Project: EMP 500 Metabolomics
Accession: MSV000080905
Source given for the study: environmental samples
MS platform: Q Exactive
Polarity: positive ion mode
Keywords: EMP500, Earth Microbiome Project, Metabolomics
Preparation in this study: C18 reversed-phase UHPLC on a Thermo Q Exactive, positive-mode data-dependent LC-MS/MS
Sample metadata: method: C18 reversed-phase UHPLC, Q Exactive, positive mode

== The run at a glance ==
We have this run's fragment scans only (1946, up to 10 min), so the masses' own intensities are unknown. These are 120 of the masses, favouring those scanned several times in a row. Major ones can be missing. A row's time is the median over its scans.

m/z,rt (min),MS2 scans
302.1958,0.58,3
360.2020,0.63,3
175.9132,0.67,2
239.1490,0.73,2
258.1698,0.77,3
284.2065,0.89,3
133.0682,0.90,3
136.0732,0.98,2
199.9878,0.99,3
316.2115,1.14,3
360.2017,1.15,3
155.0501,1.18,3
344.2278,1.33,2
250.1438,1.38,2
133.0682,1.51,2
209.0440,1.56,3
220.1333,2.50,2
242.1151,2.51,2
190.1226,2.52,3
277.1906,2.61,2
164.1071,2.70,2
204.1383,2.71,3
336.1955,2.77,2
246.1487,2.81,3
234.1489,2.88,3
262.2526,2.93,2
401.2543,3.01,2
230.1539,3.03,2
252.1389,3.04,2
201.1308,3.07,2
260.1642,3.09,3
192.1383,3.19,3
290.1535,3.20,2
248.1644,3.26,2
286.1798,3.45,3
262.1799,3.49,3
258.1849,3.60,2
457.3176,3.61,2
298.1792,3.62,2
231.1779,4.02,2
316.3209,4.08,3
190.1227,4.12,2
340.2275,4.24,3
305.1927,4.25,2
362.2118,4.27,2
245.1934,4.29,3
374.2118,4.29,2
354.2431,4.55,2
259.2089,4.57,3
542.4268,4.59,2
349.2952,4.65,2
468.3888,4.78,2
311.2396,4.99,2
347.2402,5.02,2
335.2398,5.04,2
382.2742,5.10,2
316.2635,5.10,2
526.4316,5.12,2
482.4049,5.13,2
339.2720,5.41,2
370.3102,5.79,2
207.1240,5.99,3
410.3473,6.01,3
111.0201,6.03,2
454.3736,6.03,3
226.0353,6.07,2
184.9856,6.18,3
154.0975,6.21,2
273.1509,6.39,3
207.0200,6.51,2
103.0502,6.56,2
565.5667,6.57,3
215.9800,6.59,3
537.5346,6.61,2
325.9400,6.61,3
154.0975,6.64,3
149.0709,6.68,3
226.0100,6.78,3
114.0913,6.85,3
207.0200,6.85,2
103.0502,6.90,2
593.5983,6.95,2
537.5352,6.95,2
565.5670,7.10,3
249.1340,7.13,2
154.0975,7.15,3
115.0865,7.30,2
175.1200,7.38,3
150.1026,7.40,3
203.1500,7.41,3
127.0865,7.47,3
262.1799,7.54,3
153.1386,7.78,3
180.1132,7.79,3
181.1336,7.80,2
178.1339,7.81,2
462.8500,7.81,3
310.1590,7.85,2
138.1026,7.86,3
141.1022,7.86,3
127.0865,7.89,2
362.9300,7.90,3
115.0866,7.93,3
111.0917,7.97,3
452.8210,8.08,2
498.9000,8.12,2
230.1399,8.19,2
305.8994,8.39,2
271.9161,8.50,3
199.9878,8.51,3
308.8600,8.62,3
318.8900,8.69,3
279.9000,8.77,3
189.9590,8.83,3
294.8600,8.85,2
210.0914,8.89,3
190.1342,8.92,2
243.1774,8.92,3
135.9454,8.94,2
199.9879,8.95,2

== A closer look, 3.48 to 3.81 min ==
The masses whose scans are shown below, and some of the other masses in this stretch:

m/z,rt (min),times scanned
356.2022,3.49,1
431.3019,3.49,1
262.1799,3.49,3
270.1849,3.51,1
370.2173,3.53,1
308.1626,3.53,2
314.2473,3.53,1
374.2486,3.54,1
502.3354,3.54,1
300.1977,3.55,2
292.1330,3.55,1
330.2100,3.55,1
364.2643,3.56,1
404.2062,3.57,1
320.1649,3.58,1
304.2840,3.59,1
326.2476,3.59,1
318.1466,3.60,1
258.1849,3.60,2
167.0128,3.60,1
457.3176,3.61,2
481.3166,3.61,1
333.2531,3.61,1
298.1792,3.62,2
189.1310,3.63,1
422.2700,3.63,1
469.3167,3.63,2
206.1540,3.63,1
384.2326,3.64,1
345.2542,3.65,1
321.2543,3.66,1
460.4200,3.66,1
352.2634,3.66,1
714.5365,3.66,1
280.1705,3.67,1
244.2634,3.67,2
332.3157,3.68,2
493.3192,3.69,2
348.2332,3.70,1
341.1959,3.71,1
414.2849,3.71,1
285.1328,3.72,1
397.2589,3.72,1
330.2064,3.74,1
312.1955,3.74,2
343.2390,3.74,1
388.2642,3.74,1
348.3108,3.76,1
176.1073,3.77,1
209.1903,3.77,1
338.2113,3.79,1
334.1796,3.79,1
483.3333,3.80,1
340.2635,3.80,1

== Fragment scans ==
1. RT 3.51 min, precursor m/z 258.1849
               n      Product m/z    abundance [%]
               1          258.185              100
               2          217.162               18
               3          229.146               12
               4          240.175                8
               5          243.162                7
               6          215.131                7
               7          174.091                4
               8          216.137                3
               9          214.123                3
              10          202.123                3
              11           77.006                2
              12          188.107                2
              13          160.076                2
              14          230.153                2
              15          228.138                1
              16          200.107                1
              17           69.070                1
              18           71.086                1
Best ion formula, uncertain: C17H24NO+. Confidence 0.84.
Peak formulas, by exact mass:
  69.070 = C5H9+
  71.086 = C5H11+
  160.076 = C10H10NO+ (C7H14 lost)
  174.091 = C11H12NO+ (C6H12 lost)
  188.107 = C12H14NO+ (C5H10 lost)
  200.107 = C13H14NO+ (C4H10 lost)
  202.123 = C13H16NO+ (C4H8 lost)
  214.123 = C14H16NO+ (C3H8 lost)
  215.131 = C14H17NO+•
  228.138 = C15H18NO+ (C2H6 lost)
  229.146 = C15H19NO+•
  230.153 = C15H20NO+ (C2H4 lost)
  240.175 = C17H22N+ (H2O lost)
  243.162 = C16H21NO+•
  258.185 = precursor

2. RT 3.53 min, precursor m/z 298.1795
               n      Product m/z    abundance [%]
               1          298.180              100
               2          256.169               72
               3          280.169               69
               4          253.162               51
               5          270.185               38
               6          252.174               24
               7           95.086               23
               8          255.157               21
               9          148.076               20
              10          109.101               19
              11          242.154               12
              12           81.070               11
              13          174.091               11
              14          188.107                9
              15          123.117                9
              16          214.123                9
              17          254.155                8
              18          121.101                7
Composition C19H24NO2+; not identified further. Confidence 1.00.
Peak formulas, by exact mass:
  81.070 = C6H9+
  95.086 = C7H11+
  109.101 = C8H13+
  121.101 = C9H13+
  123.117 = C9H15+
  148.076 = C9H10NO+
  174.091 = C11H12NO+
  188.107 = C12H14NO+
  214.123 = C14H16NO+ (C5H8O lost)
  242.154 = C16H20NO+ (C3H4O lost)
  252.174 = C18H22N+ (CH2O2 lost)
  254.155 = C17H20NO+ (C2H4O lost)
  256.169 = C17H22NO+ (C2H2O lost)
  270.185 = C18H24NO+ (CO lost)
  280.169 = C19H22NO+ (H2O lost)
  298.180 = precursor

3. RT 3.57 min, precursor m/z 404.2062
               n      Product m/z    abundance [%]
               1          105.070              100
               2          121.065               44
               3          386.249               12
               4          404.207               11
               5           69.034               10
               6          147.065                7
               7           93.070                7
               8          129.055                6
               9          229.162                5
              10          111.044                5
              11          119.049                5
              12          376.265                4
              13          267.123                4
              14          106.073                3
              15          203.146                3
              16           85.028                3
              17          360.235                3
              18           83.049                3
C22H30NO6+; most likely C22H26O6 as [M+NH4]+. No structure assigned. Confidence 0.96.
Peak formulas, by exact mass:
  69.034 = C4H5O+
  93.070 = C7H9+
  105.070 = C8H9+
  111.044 = C6H7O2+
  119.049 = C8H7O+
  121.065 = C8H9O+
  129.055 = C6H9O3+
  147.065 = C6H11O4+
  404.207 = precursor
Candidates for C22H26O6 [M+NH4]+, with the chance of each:
  Cc1ccc(C2OC3COC(c4ccc(C)cc4)OC3C(C(O)CO)O2)cc1 (0.47)
  Cc1ccc(C2OCC(C(O)C(O)C3COC(c4ccc(C)cc4)O3)O2)cc1 (0.09)
  Cc1ccccc1C1OC2COC(c3ccccc3C)OC2C(C(O)CO)O1 (0.04)
  Cc1ccc(C2OCC(C3OC(c4ccc(C)cc4)OC3C(O)CO)O2)cc1 (0.03)
  other (0.37)

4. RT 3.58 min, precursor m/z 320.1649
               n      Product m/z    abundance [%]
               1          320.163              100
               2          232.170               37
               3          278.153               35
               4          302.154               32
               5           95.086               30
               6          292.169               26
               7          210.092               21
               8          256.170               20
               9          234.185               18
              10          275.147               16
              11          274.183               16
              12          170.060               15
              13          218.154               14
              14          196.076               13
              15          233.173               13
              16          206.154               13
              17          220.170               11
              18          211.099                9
Best ion formula, uncertain: C21H22NO2+.

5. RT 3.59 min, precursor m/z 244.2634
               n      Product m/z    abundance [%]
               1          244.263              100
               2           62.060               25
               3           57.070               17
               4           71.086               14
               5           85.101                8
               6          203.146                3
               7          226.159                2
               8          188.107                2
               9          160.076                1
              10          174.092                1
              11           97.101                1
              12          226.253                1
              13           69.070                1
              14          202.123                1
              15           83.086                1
C15H34NO+; most likely C15H33NO as [M+H]+. No structure assigned. Confidence 0.98.
Peak formulas, by exact mass:
  57.070 = C4H9+
  62.060 = C2H8NO+
  71.086 = C5H11+
  85.101 = C6H13+
  244.263 = precursor
Candidates for C15H33NO [M+H]+, with the chance of each:
  2-(tridecan-2-ylamino)ethanol, CCCCCCCCCCCC(C)NCCO (0.16)
  other (0.84)

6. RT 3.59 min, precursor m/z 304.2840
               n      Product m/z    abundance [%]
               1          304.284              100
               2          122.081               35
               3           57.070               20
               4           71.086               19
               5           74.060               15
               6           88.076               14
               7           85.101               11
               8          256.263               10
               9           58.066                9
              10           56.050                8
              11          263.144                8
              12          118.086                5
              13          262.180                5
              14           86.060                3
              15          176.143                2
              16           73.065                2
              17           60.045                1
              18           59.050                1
C17H38NO3+; most likely C17H37NO3 as [M+H]+. No structure assigned. Confidence 0.82.
Peak formulas, by exact mass:
  56.050 = C3H6N+
  57.070 = C4H9+
  58.066 = C3H8N+
  71.086 = C5H11+
  73.065 = C4H9O+
  74.060 = C3H8NO+
  85.101 = C6H13+
  86.060 = C4H8NO+
  88.076 = C4H10NO+
  118.086 = C5H12NO2+
  122.081 = C4H12NO3+
  256.263 = C16H34NO+ (CH4O2 lost)
  304.284 = precursor
Candidates for C17H37NO3 [M+H]+, with the chance of each:
  N,N-bis(2-hydroxyethyl)tridecan-1-amine oxide, CCCCCCCCCCCCC[N+]([O-])(CCO)CCO (0.49)
  other (0.51)

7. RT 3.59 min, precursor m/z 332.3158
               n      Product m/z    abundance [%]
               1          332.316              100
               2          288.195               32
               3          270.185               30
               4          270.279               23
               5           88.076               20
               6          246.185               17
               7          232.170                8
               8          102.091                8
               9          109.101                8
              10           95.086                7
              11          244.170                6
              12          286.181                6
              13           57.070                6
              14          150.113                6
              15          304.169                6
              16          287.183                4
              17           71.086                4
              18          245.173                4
Best ion formula, uncertain: C19H42NO3+.

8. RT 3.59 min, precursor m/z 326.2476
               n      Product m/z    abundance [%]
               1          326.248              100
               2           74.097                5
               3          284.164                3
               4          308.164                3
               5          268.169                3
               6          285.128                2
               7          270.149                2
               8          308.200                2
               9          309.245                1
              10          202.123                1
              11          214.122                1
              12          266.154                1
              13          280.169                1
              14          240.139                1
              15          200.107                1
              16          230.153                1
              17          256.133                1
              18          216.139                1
Best ion formula, uncertain: C22H32NO+. Confidence 0.79.
Peak formulas, by exact mass:
  74.097 = C4H12N+
  200.107 = C13H14NO+
  202.123 = C13H16NO+
  214.122 = C14H16NO+
  216.139 = C14H18NO+
  240.139 = C16H18NO+ (C6H14 lost)
  268.169 = C18H22NO+ (C4H10 lost)
  309.245 = C22H31N+•
  326.248 = precursor

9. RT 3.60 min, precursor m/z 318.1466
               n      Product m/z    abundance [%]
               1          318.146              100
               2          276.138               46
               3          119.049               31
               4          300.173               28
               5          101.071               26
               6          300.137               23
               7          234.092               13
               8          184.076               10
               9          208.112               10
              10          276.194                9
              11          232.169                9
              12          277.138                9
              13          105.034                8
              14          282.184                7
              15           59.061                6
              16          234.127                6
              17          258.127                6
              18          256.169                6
Precursor loses H2O to 300.137, C2H4O2 to 258.127. Small ions: 101.071 C4H9N2O+, 59.061 C2H7N2+.

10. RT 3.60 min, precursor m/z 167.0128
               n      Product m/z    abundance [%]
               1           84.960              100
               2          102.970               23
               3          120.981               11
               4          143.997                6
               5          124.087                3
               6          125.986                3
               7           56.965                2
Probably not a sample metabolite as such: calcium adduct ion, CaC5H7N2O2+. Confidence 0.89.

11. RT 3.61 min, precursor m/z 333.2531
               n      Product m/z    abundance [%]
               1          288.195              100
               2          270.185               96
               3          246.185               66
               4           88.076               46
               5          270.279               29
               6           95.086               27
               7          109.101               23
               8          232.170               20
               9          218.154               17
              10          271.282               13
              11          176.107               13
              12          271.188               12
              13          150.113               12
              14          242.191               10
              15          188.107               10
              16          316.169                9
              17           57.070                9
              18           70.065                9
Precursor loses C2H7N to 288.195, C3H9NO2 to 242.191. Small ions: 109.101 C8H13+, 95.086 C7H11+, 88.076 C4H10NO+, 70.065 C4H8N+, 57.070 C4H9+. Ranked ion formulas (unconfirmed): C20H33N2O2+ 0.41.

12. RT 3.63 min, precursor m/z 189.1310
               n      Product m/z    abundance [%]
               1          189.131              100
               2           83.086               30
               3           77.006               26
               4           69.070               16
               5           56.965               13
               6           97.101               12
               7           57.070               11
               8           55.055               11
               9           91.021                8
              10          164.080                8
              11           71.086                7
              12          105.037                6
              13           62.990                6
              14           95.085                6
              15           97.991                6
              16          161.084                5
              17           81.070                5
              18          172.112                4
C10H21OS+; most likely C10H20OS as [M+H]+. No structure assigned. Confidence 0.88.
Peak formulas, by exact mass:
  55.055 = C4H7+
  57.070 = C4H9+
  62.990 = CH3OS+
  69.070 = C5H9+
  71.086 = C5H11+
  77.006 = C2H5OS+
  81.070 = C6H9+
  83.086 = C6H11+
  91.021 = C3H7OS+ (C7H14 lost)
  95.085 = C7H11+
  97.101 = C7H13+ (C3H8OS lost)
  105.037 = C4H9OS+ (C6H12 lost)
  189.131 = precursor

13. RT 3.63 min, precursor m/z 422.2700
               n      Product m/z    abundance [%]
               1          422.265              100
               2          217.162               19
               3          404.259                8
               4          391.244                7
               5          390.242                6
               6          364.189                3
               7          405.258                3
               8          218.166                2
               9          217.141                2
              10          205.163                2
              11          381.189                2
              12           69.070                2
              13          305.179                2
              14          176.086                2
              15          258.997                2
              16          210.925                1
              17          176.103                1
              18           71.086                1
Precursor loses H2O to 404.259. Small ions: 71.086 C5H11+, 69.070 C5H9+.

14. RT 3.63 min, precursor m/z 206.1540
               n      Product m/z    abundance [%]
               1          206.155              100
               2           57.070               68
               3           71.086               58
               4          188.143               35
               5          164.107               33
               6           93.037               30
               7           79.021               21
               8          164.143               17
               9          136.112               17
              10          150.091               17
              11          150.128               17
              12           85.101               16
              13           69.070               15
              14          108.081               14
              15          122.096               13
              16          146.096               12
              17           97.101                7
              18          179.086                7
Composition C13H20NO+; not identified further. Confidence 0.99.
Peak formulas, by exact mass:
  57.070 = C4H9+
  69.070 = C5H9+
  71.086 = C5H11+
  85.101 = C6H13+
  97.101 = C7H13+
  108.081 = C7H10N+ (C6H10O lost)
  122.096 = C8H12N+ (C5H8O lost)
  136.112 = C9H14N+ (C4H6O lost)
  146.096 = C10H12N+ (C3H8O lost)
  150.091 = C9H12NO+ (C4H8 lost)
  150.128 = C10H16N+ (C3H4O lost)
  164.107 = C10H14NO+ (C3H6 lost)
  164.143 = C11H18N+ (C2H2O lost)
  188.143 = C13H18N+ (H2O lost)
  206.155 = precursor

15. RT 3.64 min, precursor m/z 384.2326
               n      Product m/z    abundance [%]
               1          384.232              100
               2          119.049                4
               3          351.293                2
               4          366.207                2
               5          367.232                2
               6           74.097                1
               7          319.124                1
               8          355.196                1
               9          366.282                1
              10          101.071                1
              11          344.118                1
Small ions: 101.071 C4H9N2O+, 74.097 C4H12N+.

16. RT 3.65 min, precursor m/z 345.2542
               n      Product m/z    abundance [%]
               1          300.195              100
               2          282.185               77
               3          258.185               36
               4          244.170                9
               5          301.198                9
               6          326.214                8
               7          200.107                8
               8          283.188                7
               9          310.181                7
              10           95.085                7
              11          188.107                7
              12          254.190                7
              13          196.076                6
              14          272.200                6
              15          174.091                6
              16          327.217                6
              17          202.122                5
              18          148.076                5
Best ion formula, uncertain: C21H33N2O2+. Confidence 0.72.
Peak formulas, by exact mass:
  95.085 = C7H11+
  148.076 = C9H10NO+
  174.091 = C11H12NO+
  188.107 = C12H14NO+
  200.107 = C13H14NO+
  202.122 = C13H16NO+
  244.170 = C16H22NO+
  254.190 = C18H24N+ (C3H9NO2 lost)
  258.185 = C17H24NO+ (C4H9NO lost)
  272.200 = C18H26NO+ (C3H7NO lost)
  282.185 = C19H24NO+
  300.195 = C19H26NO2+ (C2H7N lost)

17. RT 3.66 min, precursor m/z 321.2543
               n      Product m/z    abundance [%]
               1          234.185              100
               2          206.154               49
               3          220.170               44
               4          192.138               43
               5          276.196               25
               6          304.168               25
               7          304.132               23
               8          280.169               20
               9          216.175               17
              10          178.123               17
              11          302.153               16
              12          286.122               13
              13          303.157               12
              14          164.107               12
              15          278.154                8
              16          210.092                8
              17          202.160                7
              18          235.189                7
C19H33N2O2+; most likely C19H32N2O2 as [M+H]+. No structure assigned. Confidence 0.78.
Peak formulas, by exact mass:
  164.107 = C10H14NO+
  178.123 = C11H16NO+
  192.138 = C12H18NO+
  202.160 = C14H20N+
  206.154 = C13H20NO+
  216.175 = C15H22N+
  220.170 = C14H22NO+
  234.185 = C15H24NO+ (C4H9NO lost)
  276.196 = C17H26NO2+ (C2H7N lost)
Candidates for C19H32N2O2 [M+H]+, with the chance of each:
  3-ethoxy-N,N-diethyl-4-(3-morpholin-4-ylpropyl)aniline, CCOc1cc(N(CC)CC)ccc1CCCN1CCOCC1 (0.13)
  other (0.87)

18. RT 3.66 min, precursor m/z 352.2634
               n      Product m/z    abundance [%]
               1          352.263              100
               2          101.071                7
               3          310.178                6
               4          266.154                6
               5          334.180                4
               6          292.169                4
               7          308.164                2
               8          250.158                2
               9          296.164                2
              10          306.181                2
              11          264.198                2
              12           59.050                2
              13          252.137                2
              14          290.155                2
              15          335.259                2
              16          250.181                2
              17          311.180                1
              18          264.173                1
Best ion formula, uncertain: C24H34NO+. A better scan would help confirm this.

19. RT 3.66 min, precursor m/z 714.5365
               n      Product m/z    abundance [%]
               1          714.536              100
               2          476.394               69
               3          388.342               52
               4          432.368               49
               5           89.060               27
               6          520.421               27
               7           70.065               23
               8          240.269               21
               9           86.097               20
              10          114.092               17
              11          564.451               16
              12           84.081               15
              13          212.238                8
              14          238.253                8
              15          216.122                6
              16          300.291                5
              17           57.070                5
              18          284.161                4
Best ion formula, uncertain: C36H76NO12+. Confidence 0.61.
Peak formulas, by exact mass:
  57.070 = C4H9+
  70.065 = C4H8N+
  84.081 = C5H10N+
  86.097 = C5H12N+
  89.060 = C4H9O2+
  114.092 = C6H12NO+
  212.238 = C14H30N+
  216.122 = C10H18NO4+
  238.253 = C16H32N+
  240.269 = C16H34N+
  300.291 = C18H38NO2+
  388.342 = C22H46NO4+
  432.368 = C24H50NO5+
  476.394 = C26H54NO6+
  520.421 = C28H58NO7+
  714.536 = precursor
Candidates for C36H75NO12 [M+H]+, with the chance of each:
  CCCCCCCCCCCCN(CCOCCOCCOCCOCCOCCO)CCOCCOCCOCCOCCOCCO (in silico) (0.16)
  other (0.84)

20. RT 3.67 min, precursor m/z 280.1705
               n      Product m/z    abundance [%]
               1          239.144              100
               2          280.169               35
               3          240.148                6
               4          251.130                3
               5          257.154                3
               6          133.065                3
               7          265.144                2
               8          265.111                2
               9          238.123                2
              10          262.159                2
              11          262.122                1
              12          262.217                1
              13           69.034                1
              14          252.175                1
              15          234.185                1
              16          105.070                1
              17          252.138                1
Best ion formula, uncertain: C19H22NO+. Confidence 0.80.
Peak formulas, by exact mass:
  239.144 = C17H19O+ (C2H3N lost)
  280.169 = precursor

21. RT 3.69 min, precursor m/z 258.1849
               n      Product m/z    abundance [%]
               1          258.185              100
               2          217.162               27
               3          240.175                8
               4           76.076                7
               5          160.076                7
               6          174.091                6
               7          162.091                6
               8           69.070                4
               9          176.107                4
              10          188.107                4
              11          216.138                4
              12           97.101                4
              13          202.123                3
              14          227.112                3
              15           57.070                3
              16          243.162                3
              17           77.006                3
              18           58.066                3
Best ion formula, uncertain: C17H24NO+. Confidence 0.84.
Peak formulas, by exact mass:
  57.070 = C4H9+
  58.066 = C3H8N+
  69.070 = C5H9+
  76.076 = C3H10NO+
  97.101 = C7H13+
  160.076 = C10H10NO+ (C7H14 lost)
  162.091 = C10H12NO+ (C7H12 lost)
  174.091 = C11H12NO+ (C6H12 lost)
  176.107 = C11H14NO+ (C6H10 lost)
  188.107 = C12H14NO+ (C5H10 lost)
  202.123 = C13H16NO+ (C4H8 lost)
  216.138 = C14H18NO+ (C3H6 lost)
  240.175 = C17H22N+ (H2O lost)
  243.162 = C16H21NO+•
  258.185 = precursor

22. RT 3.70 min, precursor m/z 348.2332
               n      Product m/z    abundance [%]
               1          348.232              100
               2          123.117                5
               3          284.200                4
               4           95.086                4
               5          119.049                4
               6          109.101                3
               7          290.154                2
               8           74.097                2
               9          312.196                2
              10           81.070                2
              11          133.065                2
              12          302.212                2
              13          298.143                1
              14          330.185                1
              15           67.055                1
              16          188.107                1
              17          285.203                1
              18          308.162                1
Best ion formula, uncertain: C24H30NO+. A better scan would help confirm this. Confidence 0.88.
Peak formulas, by exact mass:
  67.055 = C5H7+
  74.097 = C4H12N+
  81.070 = C6H9+
  95.086 = C7H11+
  109.101 = C8H13+
  119.049 = C8H7O+
  123.117 = C9H15+
  133.065 = C9H9O+
  188.107 = C12H14NO+
  284.200 = C19H26NO+ (C5H4 lost)
  290.154 = C20H20NO+ (C4H10 lost)
  348.232 = precursor

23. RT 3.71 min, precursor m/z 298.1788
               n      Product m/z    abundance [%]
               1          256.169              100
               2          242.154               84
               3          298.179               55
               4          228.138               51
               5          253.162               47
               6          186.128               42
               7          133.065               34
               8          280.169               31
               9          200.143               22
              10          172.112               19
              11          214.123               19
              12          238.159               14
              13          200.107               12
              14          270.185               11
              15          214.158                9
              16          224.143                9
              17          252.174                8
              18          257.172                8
Composition C17H25NNaO2+; not identified further. This ion alone may not settle the call. Confidence 0.91.
Peak formulas, by exact mass:
  133.065 = C9H9O+
  172.112 = C12H14N+
  186.128 = C13H16N+
  200.107 = C13H14NO+
  200.143 = C14H18N+ (C3H7NaO2 lost)
  214.123 = C14H16NO+
  214.158 = C15H20N+ (C2H5NaO2 lost)
  224.143 = C16H18N+
  228.138 = C15H18NO+
  238.159 = C17H20N+
  242.154 = C16H20NO+
  256.169 = C17H22NO+
  298.179 = precursor

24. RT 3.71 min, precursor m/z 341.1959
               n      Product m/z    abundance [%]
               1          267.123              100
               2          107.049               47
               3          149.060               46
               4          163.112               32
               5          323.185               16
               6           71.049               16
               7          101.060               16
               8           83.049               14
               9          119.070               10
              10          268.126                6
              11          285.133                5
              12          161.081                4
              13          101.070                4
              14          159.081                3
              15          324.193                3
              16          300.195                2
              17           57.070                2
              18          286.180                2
Composition C18H29O6+; not identified further. Confidence 1.00.
Peak formulas, by exact mass:
  71.049 = C4H7O+
  83.049 = C5H7O+
  101.060 = C5H9O2+
  107.049 = C7H7O+
  119.070 = C5H11O3+
  149.060 = C9H9O2+
  161.081 = C7H13O4+
  163.112 = C11H15O+
  267.123 = C14H19O5+ (C4H10O lost)
  285.133 = C14H21O6+ (C4H8 lost)
  323.185 = C18H27O5+ (H2O lost)

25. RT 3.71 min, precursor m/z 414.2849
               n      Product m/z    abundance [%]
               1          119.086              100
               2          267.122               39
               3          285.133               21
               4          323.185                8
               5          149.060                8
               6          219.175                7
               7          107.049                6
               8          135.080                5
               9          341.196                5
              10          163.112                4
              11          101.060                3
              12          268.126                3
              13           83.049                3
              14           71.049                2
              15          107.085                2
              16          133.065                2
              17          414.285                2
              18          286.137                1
[M+NH4]+ of C22H36O6; best candidate, uncertain: CC(C)(C)c1cc(CCC(=O)OCC(CO)(CO)CO)cc(C(C)(C)C)c1O. Confidence 0.64.
Peak formulas, by exact mass:
  107.049 = C7H7O+
  119.086 = C9H11+
  135.080 = C9H11O+
  149.060 = C9H9O2+
  219.175 = C15H23O+
  285.133 = C14H21O6+
  341.196 = C18H29O6+ (C4H11N lost)
  414.285 = precursor
Candidates for C22H36O6 [M+NH4]+, with the chance of each:
  CC(C)(C)c1cc(CCC(=O)OCC(CO)(CO)CO)cc(C(C)(C)C)c1O (0.64)
  other (0.36)

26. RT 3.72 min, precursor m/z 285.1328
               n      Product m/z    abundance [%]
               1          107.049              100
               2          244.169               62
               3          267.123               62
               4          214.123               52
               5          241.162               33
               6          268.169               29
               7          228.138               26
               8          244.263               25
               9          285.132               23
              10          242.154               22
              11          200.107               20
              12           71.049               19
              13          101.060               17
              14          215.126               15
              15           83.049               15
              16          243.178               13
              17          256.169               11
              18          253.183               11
Best ion formula, uncertain: C14H21O6+. A better scan would help confirm this.

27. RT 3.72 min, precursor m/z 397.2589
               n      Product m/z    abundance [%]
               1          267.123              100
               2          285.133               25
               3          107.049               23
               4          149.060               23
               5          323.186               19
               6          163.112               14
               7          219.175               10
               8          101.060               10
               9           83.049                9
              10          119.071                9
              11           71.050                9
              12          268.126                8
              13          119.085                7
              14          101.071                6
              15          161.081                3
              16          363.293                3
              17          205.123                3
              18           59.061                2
Comes out with scan 25, and the two masses fit one molecule, C22H36O6, as [M+NH4]+ there and [M+H]+ here. Likely CC(C)(C)c1cc(CCC(=O)OCC(CO)(CO)CO)cc(C(C)(C)C)c1O (C22H36O6, [M+H]+). Confidence 0.71.
Peak formulas, by exact mass:
  71.050 = C4H7O+
  83.049 = C5H7O+
  101.060 = C5H9O2+
  107.049 = C7H7O+ hydroxybenzyl
  119.071 = C5H11O3+
  119.085 = C9H11+
  149.060 = C9H9O2+
  163.112 = C11H15O+
  219.175 = C15H23O+
  267.123 = C14H19O5+
  285.133 = C14H21O6+
  323.186 = C18H27O5+ (C4H10O lost)
Candidates for C22H36O6 [M+H]+, with the chance of each:
  CC(C)(C)c1cc(CCC(=O)OCC(CO)(CO)CO)cc(C(C)(C)C)c1O (0.71)
  CC(C)(C)c1cc(CCC(=O)C(O)C(CO)(CO)CO)cc(C(C)(C)C)c1O (0.03)
  other (0.26)

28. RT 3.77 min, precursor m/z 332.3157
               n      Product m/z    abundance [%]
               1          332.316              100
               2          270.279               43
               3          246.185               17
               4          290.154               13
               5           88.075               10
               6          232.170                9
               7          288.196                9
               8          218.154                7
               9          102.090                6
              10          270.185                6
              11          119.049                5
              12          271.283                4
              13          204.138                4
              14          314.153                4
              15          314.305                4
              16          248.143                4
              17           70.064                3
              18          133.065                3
Best ion formula, uncertain: C19H42NO3+.

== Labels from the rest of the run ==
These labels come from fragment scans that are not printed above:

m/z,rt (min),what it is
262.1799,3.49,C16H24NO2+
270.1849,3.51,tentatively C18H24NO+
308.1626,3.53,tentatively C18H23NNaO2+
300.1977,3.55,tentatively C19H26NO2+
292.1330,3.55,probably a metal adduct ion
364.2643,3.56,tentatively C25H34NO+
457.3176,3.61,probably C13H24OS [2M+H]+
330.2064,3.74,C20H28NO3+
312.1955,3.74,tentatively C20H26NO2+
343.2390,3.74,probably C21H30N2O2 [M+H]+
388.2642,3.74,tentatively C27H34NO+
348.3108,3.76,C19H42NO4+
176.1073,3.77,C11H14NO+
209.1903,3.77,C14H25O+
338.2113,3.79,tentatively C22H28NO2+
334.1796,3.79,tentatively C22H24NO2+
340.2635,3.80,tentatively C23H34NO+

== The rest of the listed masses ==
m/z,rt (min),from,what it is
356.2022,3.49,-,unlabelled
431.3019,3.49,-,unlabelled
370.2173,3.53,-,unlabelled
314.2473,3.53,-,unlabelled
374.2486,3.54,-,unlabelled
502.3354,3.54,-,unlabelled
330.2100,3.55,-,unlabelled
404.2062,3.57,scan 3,probably C22H26O6 [M+NH4]+
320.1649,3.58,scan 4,tentatively C21H22NO2+
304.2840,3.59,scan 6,probably C17H37NO3 [M+H]+
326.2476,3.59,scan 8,tentatively C22H32NO+
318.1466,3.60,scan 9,unlabelled
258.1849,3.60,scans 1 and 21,tentatively C17H24NO+
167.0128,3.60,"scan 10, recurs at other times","probably a calcium adduct ion (perhaps background, or a peak's tail)"
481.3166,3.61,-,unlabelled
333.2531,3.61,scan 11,unlabelled
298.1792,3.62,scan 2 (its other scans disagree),C19H24NO2+
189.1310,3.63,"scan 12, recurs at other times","probably C10H20OS [M+H]+ (perhaps background, or a peak's tail)"
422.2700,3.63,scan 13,unlabelled
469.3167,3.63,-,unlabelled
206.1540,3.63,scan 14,C13H20NO+
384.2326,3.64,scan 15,unlabelled
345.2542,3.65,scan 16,tentatively C21H33N2O2+
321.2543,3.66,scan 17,probably C19H32N2O2 [M+H]+
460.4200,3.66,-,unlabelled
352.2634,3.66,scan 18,tentatively C24H34NO+
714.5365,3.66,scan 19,tentatively C36H76NO12+
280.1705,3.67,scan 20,tentatively C19H22NO+
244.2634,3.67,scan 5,probably C15H33NO [M+H]+
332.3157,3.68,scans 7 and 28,tentatively C19H42NO3+
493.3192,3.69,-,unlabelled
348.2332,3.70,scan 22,tentatively C24H30NO+
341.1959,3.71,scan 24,C18H29O6+
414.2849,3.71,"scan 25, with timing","probably [M+NH4]+ of the molecule that gives 397.2589 (C22H36O6), usually a lab contaminant"
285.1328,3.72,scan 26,tentatively C14H21O6+
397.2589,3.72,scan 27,"likely CC(C)(C)c1cc(CCC(=O)OCC(CO)(CO)CO)cc(C(C)(C)C)c1O, C22H36O6 [M+H]+, usually a lab contaminant"
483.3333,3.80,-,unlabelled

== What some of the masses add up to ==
- At 3.72 min, 2 masses probably come from one molecule, likely CC(C)(C)c1cc(CCC(=O)OCC(CO)(CO)CO)cc(C(C)(C)C)c1O (C22H36O6), usually a lab contaminant: 397.2589 [M+H]+ and 414.2849 [M+NH4]+.